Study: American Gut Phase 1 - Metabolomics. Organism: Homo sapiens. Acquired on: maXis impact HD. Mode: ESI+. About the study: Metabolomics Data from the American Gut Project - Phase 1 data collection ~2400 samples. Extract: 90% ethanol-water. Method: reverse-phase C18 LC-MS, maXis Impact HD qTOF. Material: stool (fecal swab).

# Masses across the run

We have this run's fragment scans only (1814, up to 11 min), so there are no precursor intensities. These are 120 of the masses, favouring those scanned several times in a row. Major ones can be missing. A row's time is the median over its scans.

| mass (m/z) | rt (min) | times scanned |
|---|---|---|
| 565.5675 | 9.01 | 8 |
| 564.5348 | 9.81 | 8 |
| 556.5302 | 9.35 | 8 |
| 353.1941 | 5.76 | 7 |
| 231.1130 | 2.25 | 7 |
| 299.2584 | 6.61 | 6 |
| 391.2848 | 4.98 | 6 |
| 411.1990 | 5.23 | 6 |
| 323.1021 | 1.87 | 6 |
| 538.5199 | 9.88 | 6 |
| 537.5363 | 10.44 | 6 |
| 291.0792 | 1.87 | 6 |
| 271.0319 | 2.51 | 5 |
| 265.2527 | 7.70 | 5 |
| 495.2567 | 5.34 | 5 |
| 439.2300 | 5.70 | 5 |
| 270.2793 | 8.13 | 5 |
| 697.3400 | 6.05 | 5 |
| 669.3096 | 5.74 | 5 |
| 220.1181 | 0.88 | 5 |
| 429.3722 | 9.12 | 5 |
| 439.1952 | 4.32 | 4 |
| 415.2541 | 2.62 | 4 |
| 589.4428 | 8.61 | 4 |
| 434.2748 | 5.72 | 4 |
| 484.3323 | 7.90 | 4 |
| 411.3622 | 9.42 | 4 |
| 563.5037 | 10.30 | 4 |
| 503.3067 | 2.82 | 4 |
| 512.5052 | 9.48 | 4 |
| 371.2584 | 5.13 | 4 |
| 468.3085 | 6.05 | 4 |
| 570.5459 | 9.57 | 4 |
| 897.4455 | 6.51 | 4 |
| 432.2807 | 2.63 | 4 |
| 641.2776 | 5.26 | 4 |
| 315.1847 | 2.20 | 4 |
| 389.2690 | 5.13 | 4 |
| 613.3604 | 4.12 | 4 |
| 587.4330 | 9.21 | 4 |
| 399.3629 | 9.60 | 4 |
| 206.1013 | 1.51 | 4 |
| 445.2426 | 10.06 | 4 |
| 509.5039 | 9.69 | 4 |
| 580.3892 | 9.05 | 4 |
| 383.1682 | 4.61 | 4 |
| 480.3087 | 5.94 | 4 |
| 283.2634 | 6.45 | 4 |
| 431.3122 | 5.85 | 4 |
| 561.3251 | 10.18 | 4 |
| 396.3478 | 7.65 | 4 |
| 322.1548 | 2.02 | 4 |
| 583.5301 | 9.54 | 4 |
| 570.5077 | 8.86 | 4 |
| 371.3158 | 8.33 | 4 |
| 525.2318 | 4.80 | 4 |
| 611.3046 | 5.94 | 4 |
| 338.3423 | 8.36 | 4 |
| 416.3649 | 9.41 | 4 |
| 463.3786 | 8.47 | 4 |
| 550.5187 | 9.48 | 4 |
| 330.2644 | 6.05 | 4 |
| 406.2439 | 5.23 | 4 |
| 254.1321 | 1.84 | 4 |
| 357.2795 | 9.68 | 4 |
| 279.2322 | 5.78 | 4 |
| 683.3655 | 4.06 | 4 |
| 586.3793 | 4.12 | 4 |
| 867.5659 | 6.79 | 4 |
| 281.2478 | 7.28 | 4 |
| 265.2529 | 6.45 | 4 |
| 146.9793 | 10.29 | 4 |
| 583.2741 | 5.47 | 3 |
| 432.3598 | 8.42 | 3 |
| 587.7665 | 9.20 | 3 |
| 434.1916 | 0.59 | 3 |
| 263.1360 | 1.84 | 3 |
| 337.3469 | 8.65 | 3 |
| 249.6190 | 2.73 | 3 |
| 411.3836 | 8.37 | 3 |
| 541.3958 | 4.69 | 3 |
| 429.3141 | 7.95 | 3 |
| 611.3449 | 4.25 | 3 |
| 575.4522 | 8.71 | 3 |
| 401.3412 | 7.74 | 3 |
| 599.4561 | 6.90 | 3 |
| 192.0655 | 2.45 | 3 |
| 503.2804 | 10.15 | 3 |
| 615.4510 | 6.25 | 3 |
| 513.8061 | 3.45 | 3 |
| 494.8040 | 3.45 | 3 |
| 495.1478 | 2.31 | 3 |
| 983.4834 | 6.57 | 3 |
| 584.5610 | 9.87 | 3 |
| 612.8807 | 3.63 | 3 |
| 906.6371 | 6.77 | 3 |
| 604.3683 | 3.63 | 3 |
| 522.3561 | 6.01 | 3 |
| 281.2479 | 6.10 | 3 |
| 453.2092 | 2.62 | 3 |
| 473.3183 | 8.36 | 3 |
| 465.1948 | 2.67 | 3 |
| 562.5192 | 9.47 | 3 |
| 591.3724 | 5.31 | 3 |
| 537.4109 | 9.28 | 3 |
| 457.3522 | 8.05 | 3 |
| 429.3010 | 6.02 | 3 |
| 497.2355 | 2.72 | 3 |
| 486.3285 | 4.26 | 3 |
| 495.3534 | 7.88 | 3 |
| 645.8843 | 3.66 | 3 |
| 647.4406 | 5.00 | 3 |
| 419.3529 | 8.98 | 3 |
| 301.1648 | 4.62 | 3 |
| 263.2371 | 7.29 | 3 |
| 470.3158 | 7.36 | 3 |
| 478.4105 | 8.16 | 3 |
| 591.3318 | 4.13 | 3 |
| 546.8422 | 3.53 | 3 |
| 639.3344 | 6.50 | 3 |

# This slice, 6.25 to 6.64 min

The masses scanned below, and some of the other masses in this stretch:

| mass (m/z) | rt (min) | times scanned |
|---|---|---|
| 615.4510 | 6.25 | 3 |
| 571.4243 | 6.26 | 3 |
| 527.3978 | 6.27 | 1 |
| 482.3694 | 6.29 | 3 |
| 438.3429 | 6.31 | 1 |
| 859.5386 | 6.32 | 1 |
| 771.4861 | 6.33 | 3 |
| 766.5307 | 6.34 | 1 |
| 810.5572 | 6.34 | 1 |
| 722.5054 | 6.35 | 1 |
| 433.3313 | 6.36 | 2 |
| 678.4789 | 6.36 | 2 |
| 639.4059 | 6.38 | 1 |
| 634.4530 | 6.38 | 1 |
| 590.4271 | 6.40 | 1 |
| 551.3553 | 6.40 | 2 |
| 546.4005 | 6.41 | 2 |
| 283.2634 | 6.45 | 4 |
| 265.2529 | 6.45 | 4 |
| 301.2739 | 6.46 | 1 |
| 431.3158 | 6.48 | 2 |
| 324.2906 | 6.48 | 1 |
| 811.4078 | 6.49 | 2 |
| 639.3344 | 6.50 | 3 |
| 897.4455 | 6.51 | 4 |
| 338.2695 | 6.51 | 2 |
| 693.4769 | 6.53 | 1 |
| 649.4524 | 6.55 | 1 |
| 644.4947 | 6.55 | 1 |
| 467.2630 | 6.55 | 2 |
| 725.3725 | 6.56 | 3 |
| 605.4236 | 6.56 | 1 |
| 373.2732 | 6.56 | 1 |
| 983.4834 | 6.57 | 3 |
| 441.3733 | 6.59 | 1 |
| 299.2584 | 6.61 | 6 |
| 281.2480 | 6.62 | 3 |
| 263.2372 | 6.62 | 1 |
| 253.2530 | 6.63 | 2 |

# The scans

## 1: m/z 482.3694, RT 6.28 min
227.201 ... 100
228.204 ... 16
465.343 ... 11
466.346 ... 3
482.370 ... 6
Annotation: [M+NH4]+ of C24H48O8; probably CCCCCCCCCCCC(=O)OCCOCCOCCOCCOCCOCCO or a near isomer. (p = 0.77). Likely class: Fatty Acyls.
Peak assignments:
- 227.201 C14H27O2+
- 482.370 C24H52NO8+ precursor

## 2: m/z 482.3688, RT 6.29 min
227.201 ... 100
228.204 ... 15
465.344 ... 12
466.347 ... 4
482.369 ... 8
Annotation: [M+NH4]+ of C24H48O8; probably CCCCCCCCCCCC(=O)OCCOCCOCCOCCOCCOCCO or a near isomer. (p = 0.77).
Peak assignments:
- 227.201 C14H27O2+
- 482.369 C24H52NO8+ precursor

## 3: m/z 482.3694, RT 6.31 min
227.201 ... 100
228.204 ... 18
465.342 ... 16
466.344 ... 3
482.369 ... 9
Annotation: [M+NH4]+ of C24H48O8; probably CCCCCCCCCCCC(=O)OCCOCCOCCOCCOCCOCCO or a near isomer. (p = 0.77).
Peak assignments:
- 227.201 C14H27O2+
- 465.342 C24H49O8+ (loss of NH3)
- 482.369 C24H52NO8+ precursor

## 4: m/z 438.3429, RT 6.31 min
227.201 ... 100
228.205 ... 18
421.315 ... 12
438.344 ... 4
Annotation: [M+NH4]+ of C22H44O7; probably CCCCCCCCCCCC(=O)OCCOCCOCCOCCOCCO or a near isomer. (p = 0.75).
Peak assignments:
- 227.201 C14H27O2+
- 421.315 C22H45O7+ (loss of NH3)
- 438.344 C22H48NO7+ precursor

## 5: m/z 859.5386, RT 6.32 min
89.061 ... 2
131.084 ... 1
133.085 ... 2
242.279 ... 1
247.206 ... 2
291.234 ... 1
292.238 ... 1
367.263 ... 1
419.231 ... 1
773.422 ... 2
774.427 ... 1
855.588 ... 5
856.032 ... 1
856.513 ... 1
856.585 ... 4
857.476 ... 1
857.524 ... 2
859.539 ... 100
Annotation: Tentative composition C43H80NaO15+. Another ion of the same compound would help confirm this.

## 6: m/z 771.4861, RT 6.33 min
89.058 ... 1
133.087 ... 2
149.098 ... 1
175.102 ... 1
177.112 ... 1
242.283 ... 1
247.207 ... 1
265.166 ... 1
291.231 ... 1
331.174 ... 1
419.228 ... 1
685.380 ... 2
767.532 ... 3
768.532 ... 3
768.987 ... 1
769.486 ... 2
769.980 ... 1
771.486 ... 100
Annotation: Tentative composition C39H72NaO13+. Another ion of the same compound would help confirm this.

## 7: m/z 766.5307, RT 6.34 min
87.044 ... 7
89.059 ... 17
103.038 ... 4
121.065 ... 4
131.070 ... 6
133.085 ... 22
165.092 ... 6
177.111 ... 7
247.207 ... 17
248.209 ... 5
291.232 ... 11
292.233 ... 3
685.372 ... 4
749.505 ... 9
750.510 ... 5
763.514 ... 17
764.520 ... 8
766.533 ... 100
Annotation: [M+NH4]+ of C39H72O13; best candidate, uncertain: CCCCCCCCCc1ccc(OCCOCCOCCOCCOCCOCCOCCOCCOCCOCCOCCOCCO)cc1. A better scan would help confirm this. (p = 0.65).
Peak assignments:
- 87.044 C4H7O2+
- 89.059 C4H9O2+
- 103.038 C4H7O3+
- 121.065 C8H9O+
- 131.070 C6H11O3+
- 133.085 C6H13O3+
- 165.092 C10H13O2+
- 177.111 C8H17O4+
- 291.232 C19H31O2+
- 749.505 C39H73O13+ (loss of NH3)
- 766.533 C39H76NO13+ precursor
Possible structures for C39H72O13 [M+NH4]+ (probability):
- CCCCCCCCCc1ccc(OCCOCCOCCOCCOCCOCCOCCOCCOCCOCCOCCOCCO)cc1: 65%
- none of these: 35%

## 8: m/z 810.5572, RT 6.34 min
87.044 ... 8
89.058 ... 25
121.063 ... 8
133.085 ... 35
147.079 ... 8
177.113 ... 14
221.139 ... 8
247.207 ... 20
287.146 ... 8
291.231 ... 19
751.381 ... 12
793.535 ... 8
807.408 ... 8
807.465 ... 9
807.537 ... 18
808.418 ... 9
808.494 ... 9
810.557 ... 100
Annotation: Tentative composition C41H80NO14+. A better scan would help confirm this.

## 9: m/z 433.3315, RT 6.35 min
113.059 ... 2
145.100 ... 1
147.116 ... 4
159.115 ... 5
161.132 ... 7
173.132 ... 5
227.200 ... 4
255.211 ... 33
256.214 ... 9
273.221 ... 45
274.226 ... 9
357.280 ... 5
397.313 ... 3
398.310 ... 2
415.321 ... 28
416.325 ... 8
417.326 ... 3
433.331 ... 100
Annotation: Tentatively Barbourgenin, CC1C2C(CC3C4CCC5CC(O)CCC5(C)C4CCC32C)OC12CCC(CO)CO2 or a related isomer (C27H44O4, [M+H]+). (p = 0.50).
Peak assignments:
- 113.059 C6H9O2+
- 147.116 C11H15+
- 161.132 C12H17+
- 173.132 C13H17+
- 227.200 C14H27O2+
- 255.211 C19H27+ (loss of C8H18O4)
- 273.221 C19H29O+ (loss of C8H16O3)
- 415.321 C27H43O3+ (loss of H2O)
- 433.331 C27H45O4+ precursor

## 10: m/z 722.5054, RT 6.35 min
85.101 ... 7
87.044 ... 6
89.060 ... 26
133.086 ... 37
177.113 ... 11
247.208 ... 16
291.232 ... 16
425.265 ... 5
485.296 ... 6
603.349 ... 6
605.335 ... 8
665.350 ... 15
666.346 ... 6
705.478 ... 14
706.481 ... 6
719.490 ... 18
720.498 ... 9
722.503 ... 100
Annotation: [M+NH4]+ of C37H68O12; best candidate, uncertain: CCCCCCCCCc1ccc(OCCOCCOCCOCCOCCOCCOCCOCCOCCOCCOCCO)cc1.

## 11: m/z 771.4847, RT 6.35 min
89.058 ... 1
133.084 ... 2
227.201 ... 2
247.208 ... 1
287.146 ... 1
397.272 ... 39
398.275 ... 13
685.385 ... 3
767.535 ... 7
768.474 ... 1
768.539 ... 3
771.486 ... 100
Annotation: Appears at about the same time as scan 7, and together they fit one molecule, C39H72O13, as [M+NH4]+ there and [M+Na]+ here. [M+Na]+ of C39H72O13; best candidate, uncertain: CCCCCCCCCc1ccc(OCCOCCOCCOCCOCCOCCOCCOCCOCCOCCOCCOCCO)cc1. Another ion of the same compound would help confirm this. (p = 0.58).
Peak assignments:
- 227.201 C14H27O2+
- 397.272 C26H37O3+
- 771.486 C39H72NaO13+ precursor

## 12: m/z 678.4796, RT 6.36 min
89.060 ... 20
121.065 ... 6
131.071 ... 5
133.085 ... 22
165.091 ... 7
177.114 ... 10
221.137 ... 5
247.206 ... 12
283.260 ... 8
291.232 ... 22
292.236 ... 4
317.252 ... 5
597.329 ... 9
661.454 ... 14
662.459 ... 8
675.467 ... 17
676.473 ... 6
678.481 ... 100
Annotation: Tentative composition C35H68NO11+.

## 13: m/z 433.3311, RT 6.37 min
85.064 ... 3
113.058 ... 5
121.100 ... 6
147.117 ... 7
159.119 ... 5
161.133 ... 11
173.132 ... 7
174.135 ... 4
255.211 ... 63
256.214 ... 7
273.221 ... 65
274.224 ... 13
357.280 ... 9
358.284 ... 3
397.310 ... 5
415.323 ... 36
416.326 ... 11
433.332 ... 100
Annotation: Tentatively Barbourgenin, CC1C2C(CC3C4CCC5CC(O)CCC5(C)C4CCC32C)OC12CCC(CO)CO2 or a related isomer (C27H44O4, [M+H]+). (p = 0.50).
Peak assignments:
- 85.064 C5H9O+
- 121.100 C9H13+
- 147.117 C11H15+
- 161.133 C12H17+
- 173.132 C13H17+
- 255.211 C19H27+ (loss of C8H18O4)
- 273.221 C19H29O+ (loss of C8H16O3)
- 397.310 C27H41O2+ (loss of 2 H2O)
- 433.332 C27H45O4+ precursor

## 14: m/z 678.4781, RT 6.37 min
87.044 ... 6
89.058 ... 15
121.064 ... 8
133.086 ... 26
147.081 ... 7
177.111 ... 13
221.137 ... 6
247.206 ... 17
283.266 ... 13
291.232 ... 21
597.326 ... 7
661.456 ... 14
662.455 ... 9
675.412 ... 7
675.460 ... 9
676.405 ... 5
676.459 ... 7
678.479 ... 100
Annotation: Composition C35H68NO11+; not identified further. A better scan would help confirm this.

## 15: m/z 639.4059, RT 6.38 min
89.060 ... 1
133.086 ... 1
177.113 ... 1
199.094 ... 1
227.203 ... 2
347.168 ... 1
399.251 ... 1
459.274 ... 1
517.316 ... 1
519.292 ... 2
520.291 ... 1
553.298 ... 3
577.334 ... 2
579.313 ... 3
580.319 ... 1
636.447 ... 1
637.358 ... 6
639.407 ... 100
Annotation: Tentative composition C33H60NaO10+. A better scan would help confirm this.

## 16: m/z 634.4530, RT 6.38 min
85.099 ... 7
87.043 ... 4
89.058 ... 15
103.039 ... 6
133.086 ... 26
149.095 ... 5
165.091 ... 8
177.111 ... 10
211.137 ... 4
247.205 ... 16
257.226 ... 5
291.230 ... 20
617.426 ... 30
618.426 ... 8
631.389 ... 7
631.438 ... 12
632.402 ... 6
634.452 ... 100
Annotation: Nonoxynol-9, CCCCCCCCCc1ccc(OCCOCCOCCOCCOCCOCCOCCOCCOCCO)cc1 or a close isomer (C33H60O10, [M+NH4]+). (p = 0.94).
Peak assignments:
- 87.043 C4H7O2+
- 103.039 C4H7O3+
- 133.086 C6H13O3+
- 165.091 C10H13O2+
- 247.205 C17H27O+
- 257.226 C19H29+
- 291.230 C19H31O2+
- 617.426 C33H61O10+ (loss of NH3)
- 634.452 C33H64NO10+ precursor
Possible structures for C33H60O10 [M+NH4]+ (probability):
- Nonoxynol-9, CCCCCCCCCc1ccc(OCCOCCOCCOCCOCCOCCOCCOCCOCCO)cc1: 43%
- CCCCCCC(C)(C)c1ccc(OCCOCCOCCOCCOCCOCCOCCOCCOCCO)cc1: 8%
- CCC(C)CC(C)(CC)c1ccc(OCCOCCOCCOCCOCCOCCOCCOCCOCCO)cc1: 4%
- none of these: 45%

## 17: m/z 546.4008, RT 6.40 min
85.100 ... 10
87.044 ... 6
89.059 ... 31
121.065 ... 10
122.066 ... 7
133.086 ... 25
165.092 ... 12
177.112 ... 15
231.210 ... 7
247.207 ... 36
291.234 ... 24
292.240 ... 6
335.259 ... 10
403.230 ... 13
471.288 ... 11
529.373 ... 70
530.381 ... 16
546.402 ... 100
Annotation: Ion C29H56NO8+, likely [M+NH4]+ of C29H52O8; structure open. (p = 0.87).
Peak assignments:
- 85.100 C6H13+
- 87.044 C4H7O2+
- 121.065 C8H9O+
- 231.210 C17H27+
- 529.373 C29H53O8+ (loss of NH3)
- 546.402 C29H56NO8+ precursor
Possible structures for C29H52O8 [M+NH4]+ (probability):
- CCCCCCC(C)(C)c1ccc(OCCOCCOCCOCCOCCOCCOCCO)cc1: 21%
- CCCCCCCCCc1ccc(OCCOCCOCCOCCOCCOCCOCCO)cc1: 12%
- none of these: 67%

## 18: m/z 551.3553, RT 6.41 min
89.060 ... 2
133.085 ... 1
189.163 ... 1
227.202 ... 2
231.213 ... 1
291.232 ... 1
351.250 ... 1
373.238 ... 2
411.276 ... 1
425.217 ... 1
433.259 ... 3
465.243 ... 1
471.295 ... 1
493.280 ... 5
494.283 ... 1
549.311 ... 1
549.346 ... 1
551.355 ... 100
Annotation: Elutes with scan 17, and the two masses fit one molecule, C29H52O8, as [M+NH4]+ there and [M+Na]+ here. The ion is then C29H52NaO8+.

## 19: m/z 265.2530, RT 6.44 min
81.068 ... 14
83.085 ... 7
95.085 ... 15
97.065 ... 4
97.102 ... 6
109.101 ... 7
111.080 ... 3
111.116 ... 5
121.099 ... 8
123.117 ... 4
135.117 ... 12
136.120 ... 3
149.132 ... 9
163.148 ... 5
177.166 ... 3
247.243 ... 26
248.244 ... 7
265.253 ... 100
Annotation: Composition C18H33O+; not identified further. (p = 1.00). Likely class: Fatty Acyls.
Peak assignments:
- 83.085 C6H11+ (loss of C12H22O)
- 95.085 C7H11+ (loss of C11H22O)
- 97.065 C6H9O+ (loss of C12H24)
- 97.102 C7H13+ (loss of C11H20O)
- 109.101 C8H13+ (loss of C10H20O)
- 111.080 C7H11O+ (loss of C11H22)
- 111.116 C8H15+ (loss of C10H18O)
- 123.117 C9H15+ (loss of C9H18O)
- 135.117 C10H15+ (loss of C8H18O)
- 149.132 C11H17+ (loss of C7H16O)
- 163.148 C12H19+ (loss of C6H14O)
- 265.253 C18H33O+ precursor

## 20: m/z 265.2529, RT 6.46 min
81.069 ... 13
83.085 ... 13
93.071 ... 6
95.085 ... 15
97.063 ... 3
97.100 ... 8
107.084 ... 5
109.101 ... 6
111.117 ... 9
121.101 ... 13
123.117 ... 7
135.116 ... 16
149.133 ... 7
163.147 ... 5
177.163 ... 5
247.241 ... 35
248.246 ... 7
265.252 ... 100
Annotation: Composition C18H33O+; not identified further. (p = 1.00). Likely class: Fatty Acyls.
Peak assignments:
- 81.069 C6H9+ (loss of C12H24O)
- 83.085 C6H11+ (loss of C12H22O)
- 95.085 C7H11+ (loss of C11H22O)
- 107.084 C8H11+ (loss of C10H22O)
- 109.101 C8H13+ (loss of C10H20O)
- 111.117 C8H15+ (loss of C10H18O)
- 121.101 C9H13+ (loss of C9H20O)
- 123.117 C9H15+ (loss of C9H18O)
- 135.116 C10H15+ (loss of C8H18O)
- 149.133 C11H17+ (loss of C7H16O)
- 163.147 C12H19+ (loss of C6H14O)
- 177.163 C13H21+ (loss of C5H12O)
- 247.241 C18H31+ (loss of H2O)
- 265.252 C18H33O+ precursor

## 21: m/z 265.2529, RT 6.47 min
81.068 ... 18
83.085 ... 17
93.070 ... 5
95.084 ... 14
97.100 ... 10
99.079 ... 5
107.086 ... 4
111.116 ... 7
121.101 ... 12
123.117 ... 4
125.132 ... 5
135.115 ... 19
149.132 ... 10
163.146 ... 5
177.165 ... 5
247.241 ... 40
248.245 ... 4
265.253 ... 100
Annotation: Composition C18H33O+; not identified further. (p = 1.00). Likely class: Fatty Acyls.
Peak assignments:
- 83.085 C6H11+ (loss of C12H22O)
- 93.070 C7H9+ (loss of C11H24O)
- 95.084 C7H11+ (loss of C11H22O)
- 97.100 C7H13+ (loss of C11H20O)
- 107.086 C8H11+ (loss of C10H22O)
- 111.116 C8H15+ (loss of C10H18O)
- 121.101 C9H13+ (loss of C9H20O)
- 123.117 C9H15+ (loss of C9H18O)
- 125.132 C9H17+ (loss of C9H16O)
- 149.132 C11H17+ (loss of C7H16O)
- 247.241 C18H31+ (loss of H2O)
- 265.253 C18H33O+ precursor

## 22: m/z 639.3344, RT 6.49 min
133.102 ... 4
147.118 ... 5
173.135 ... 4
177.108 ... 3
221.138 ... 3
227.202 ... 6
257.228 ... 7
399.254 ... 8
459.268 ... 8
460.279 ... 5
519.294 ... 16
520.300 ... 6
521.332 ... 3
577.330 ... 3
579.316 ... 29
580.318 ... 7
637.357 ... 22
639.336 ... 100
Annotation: Tentative composition C31H52NaO12+. A better scan would help confirm this.

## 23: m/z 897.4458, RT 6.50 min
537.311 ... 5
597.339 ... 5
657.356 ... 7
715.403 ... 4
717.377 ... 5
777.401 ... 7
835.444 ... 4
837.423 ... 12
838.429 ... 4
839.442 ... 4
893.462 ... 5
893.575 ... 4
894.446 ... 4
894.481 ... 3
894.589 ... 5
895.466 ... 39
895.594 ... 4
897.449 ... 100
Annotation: Tentative composition C43H70NaO18+. A better scan would help confirm this.

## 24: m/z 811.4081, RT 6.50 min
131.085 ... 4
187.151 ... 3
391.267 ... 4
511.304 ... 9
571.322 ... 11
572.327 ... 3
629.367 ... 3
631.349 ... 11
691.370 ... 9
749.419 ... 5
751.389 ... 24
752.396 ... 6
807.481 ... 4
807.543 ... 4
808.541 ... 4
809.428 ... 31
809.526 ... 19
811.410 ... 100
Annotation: Tentative composition C39H64NaO16+. A better scan would help confirm this.

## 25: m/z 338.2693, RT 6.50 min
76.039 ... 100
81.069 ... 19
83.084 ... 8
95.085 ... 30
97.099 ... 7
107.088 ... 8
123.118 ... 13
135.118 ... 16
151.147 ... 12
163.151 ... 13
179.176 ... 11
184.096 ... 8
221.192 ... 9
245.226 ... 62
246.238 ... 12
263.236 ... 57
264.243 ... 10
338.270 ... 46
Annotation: Tentatively the lipid FA 18:2 amide of glycine (C20H35NO3, [M+H]+). (p = 0.58).
Peak assignments:
- 76.039 C2H6NO2+
- 81.069 C6H9+
- 95.085 C7H11+
- 135.118 C10H15+
- 151.147 C11H19+ (loss of C9H17NO3)
- 184.096 C9H14NO3+ (loss of C11H22)
- 245.226 C18H29+ (loss of C2H7NO3)
- 263.236 C18H31O+ (loss of C2H5NO2)
- 338.270 C20H36NO3+ precursor

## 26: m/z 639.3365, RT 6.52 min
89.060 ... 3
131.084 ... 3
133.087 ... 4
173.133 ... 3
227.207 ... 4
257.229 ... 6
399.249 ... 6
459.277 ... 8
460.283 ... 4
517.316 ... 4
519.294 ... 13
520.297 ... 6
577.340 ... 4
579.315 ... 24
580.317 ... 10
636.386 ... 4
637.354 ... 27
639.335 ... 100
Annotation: Tentative composition C31H52NaO12+. A better scan would help confirm this.

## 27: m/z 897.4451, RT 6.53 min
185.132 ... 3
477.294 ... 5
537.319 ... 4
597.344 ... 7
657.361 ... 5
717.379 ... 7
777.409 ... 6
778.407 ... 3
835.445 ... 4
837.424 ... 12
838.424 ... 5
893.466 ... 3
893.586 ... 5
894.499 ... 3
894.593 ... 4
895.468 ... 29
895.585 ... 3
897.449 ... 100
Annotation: Tentative composition C43H70NaO18+. A better scan would help confirm this.

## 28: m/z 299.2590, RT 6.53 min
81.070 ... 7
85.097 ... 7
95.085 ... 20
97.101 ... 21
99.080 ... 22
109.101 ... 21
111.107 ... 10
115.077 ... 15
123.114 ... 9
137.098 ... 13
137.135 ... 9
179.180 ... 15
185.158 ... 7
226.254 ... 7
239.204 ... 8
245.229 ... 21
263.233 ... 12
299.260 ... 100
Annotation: Fragments with one fitting formula: 109.101 C8H13+, 99.080 C6H11O+, 97.101 C7H13+, 95.085 C7H11+, 81.070 C6H9+. No confident formula. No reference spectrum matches.

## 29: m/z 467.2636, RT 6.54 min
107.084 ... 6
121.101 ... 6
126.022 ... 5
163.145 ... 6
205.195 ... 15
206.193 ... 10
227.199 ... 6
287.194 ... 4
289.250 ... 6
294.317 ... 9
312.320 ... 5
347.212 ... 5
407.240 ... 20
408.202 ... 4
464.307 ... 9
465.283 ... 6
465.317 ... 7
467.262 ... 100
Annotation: Tentative composition C23H40NaO8+. A better scan would help confirm this.

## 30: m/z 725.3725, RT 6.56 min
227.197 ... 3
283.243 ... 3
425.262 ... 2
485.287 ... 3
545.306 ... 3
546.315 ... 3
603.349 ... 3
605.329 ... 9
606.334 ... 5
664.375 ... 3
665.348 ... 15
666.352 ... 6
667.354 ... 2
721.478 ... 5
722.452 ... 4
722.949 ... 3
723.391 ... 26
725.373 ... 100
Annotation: Tentative composition C35H58NaO14+. A better scan would help confirm this.

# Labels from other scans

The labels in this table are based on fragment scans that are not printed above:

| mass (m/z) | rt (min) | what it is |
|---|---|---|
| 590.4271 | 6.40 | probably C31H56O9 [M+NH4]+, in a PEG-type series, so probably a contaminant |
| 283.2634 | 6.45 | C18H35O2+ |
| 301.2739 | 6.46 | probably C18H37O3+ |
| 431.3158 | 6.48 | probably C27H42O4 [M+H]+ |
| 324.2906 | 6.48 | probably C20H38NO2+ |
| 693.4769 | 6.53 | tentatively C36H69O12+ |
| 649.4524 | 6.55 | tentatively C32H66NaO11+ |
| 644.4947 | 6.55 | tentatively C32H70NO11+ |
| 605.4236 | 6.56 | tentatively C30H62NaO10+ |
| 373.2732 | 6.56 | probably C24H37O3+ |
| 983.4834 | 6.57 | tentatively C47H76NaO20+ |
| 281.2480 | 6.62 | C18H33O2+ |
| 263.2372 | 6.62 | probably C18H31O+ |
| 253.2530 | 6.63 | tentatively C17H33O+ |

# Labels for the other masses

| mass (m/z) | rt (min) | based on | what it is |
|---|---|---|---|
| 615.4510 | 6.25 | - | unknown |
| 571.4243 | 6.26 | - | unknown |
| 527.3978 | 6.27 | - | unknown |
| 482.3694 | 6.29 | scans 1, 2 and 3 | likely CCCCCCCCCCCC(=O)OCCOCCOCCOCCOCCOCCO or an isomer, C24H48O8 [M+NH4]+, usually a lab contaminant |
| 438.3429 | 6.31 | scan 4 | likely CCCCCCCCCCCC(=O)OCCOCCOCCOCCOCCO or an isomer, C22H44O7 [M+NH4]+, usually a lab contaminant |
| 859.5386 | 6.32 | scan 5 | tentatively C43H80NaO15+ |
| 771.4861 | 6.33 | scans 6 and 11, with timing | probably [M+Na]+ of the molecule that gives 766.5307 (C39H72O13), usually a lab contaminant |
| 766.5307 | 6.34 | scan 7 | tentatively CCCCCCCCCc1ccc(OCCOCCOCCOCCOCCOCCOCCOCCOCCOCCOCCOCCO)cc1, C39H72O13 [M+NH4]+, usually a lab contaminant |
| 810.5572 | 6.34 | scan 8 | tentatively C41H80NO14+, in a PEG-type series, so probably a contaminant |
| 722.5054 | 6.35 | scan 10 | tentatively CCCCCCCCCc1ccc(OCCOCCOCCOCCOCCOCCOCCOCCOCCOCCOCCO)cc1, C37H68O12 [M+NH4]+, usually a lab contaminant |
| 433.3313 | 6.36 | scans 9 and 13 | tentatively Barbourgenin or an isomer, C27H44O4 [M+H]+ |
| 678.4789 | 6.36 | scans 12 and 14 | tentatively C35H68NO11+, in a PEG-type series, so probably a contaminant |
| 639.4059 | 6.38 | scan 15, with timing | probably [M+Na]+ of the molecule that gives 634.4530 (Nonoxynol-9 or an isomer), usually a lab contaminant |
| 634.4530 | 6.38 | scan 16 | Nonoxynol-9 or an isomer, C33H60O10 [M+NH4]+, usually a lab contaminant |
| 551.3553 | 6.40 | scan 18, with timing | probably [M+Na]+ of the molecule that gives 546.4005 (C29H52O8), in a PEG-type series, so probably a contaminant |
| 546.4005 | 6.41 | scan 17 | probably C29H52O8 [M+NH4]+, in a PEG-type series, so probably a contaminant |
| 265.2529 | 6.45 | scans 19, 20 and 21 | C18H33O+ |
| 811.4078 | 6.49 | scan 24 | tentatively C39H64NaO16+ |
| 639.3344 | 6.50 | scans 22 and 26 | tentatively C31H52NaO12+ |
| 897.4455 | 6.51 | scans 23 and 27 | tentatively C43H70NaO18+ |
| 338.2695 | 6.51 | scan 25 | tentatively FA 18:2 amide of glycine, C20H35NO3 [M+H]+ |
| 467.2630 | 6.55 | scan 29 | tentatively C23H40NaO8+ |
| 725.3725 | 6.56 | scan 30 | tentatively C35H58NaO14+ |
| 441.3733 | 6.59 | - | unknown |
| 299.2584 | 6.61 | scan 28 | unknown |

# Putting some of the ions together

- At 6.34 min, 2 masses probably come from one molecule, tentatively CCCCCCCCCc1ccc(OCCOCCOCCOCCOCCOCCOCCOCCOCCOCCOCCOCCO)cc1 (C39H72O13), usually a lab contaminant: 766.5307 [M+NH4]+ and 771.4861 [M+Na]+.
- At 6.38 min, 2 masses probably come from one molecule, Nonoxynol-9 or an isomer (C33H60O10), usually a lab contaminant: 634.4530 [M+NH4]+ and 639.4059 [M+Na]+.
- At 6.41 min, 2 masses probably come from one molecule, C29H52O8, in a PEG-type series, so probably a contaminant: 546.4005 [M+NH4]+ and 551.3553 [M+Na]+.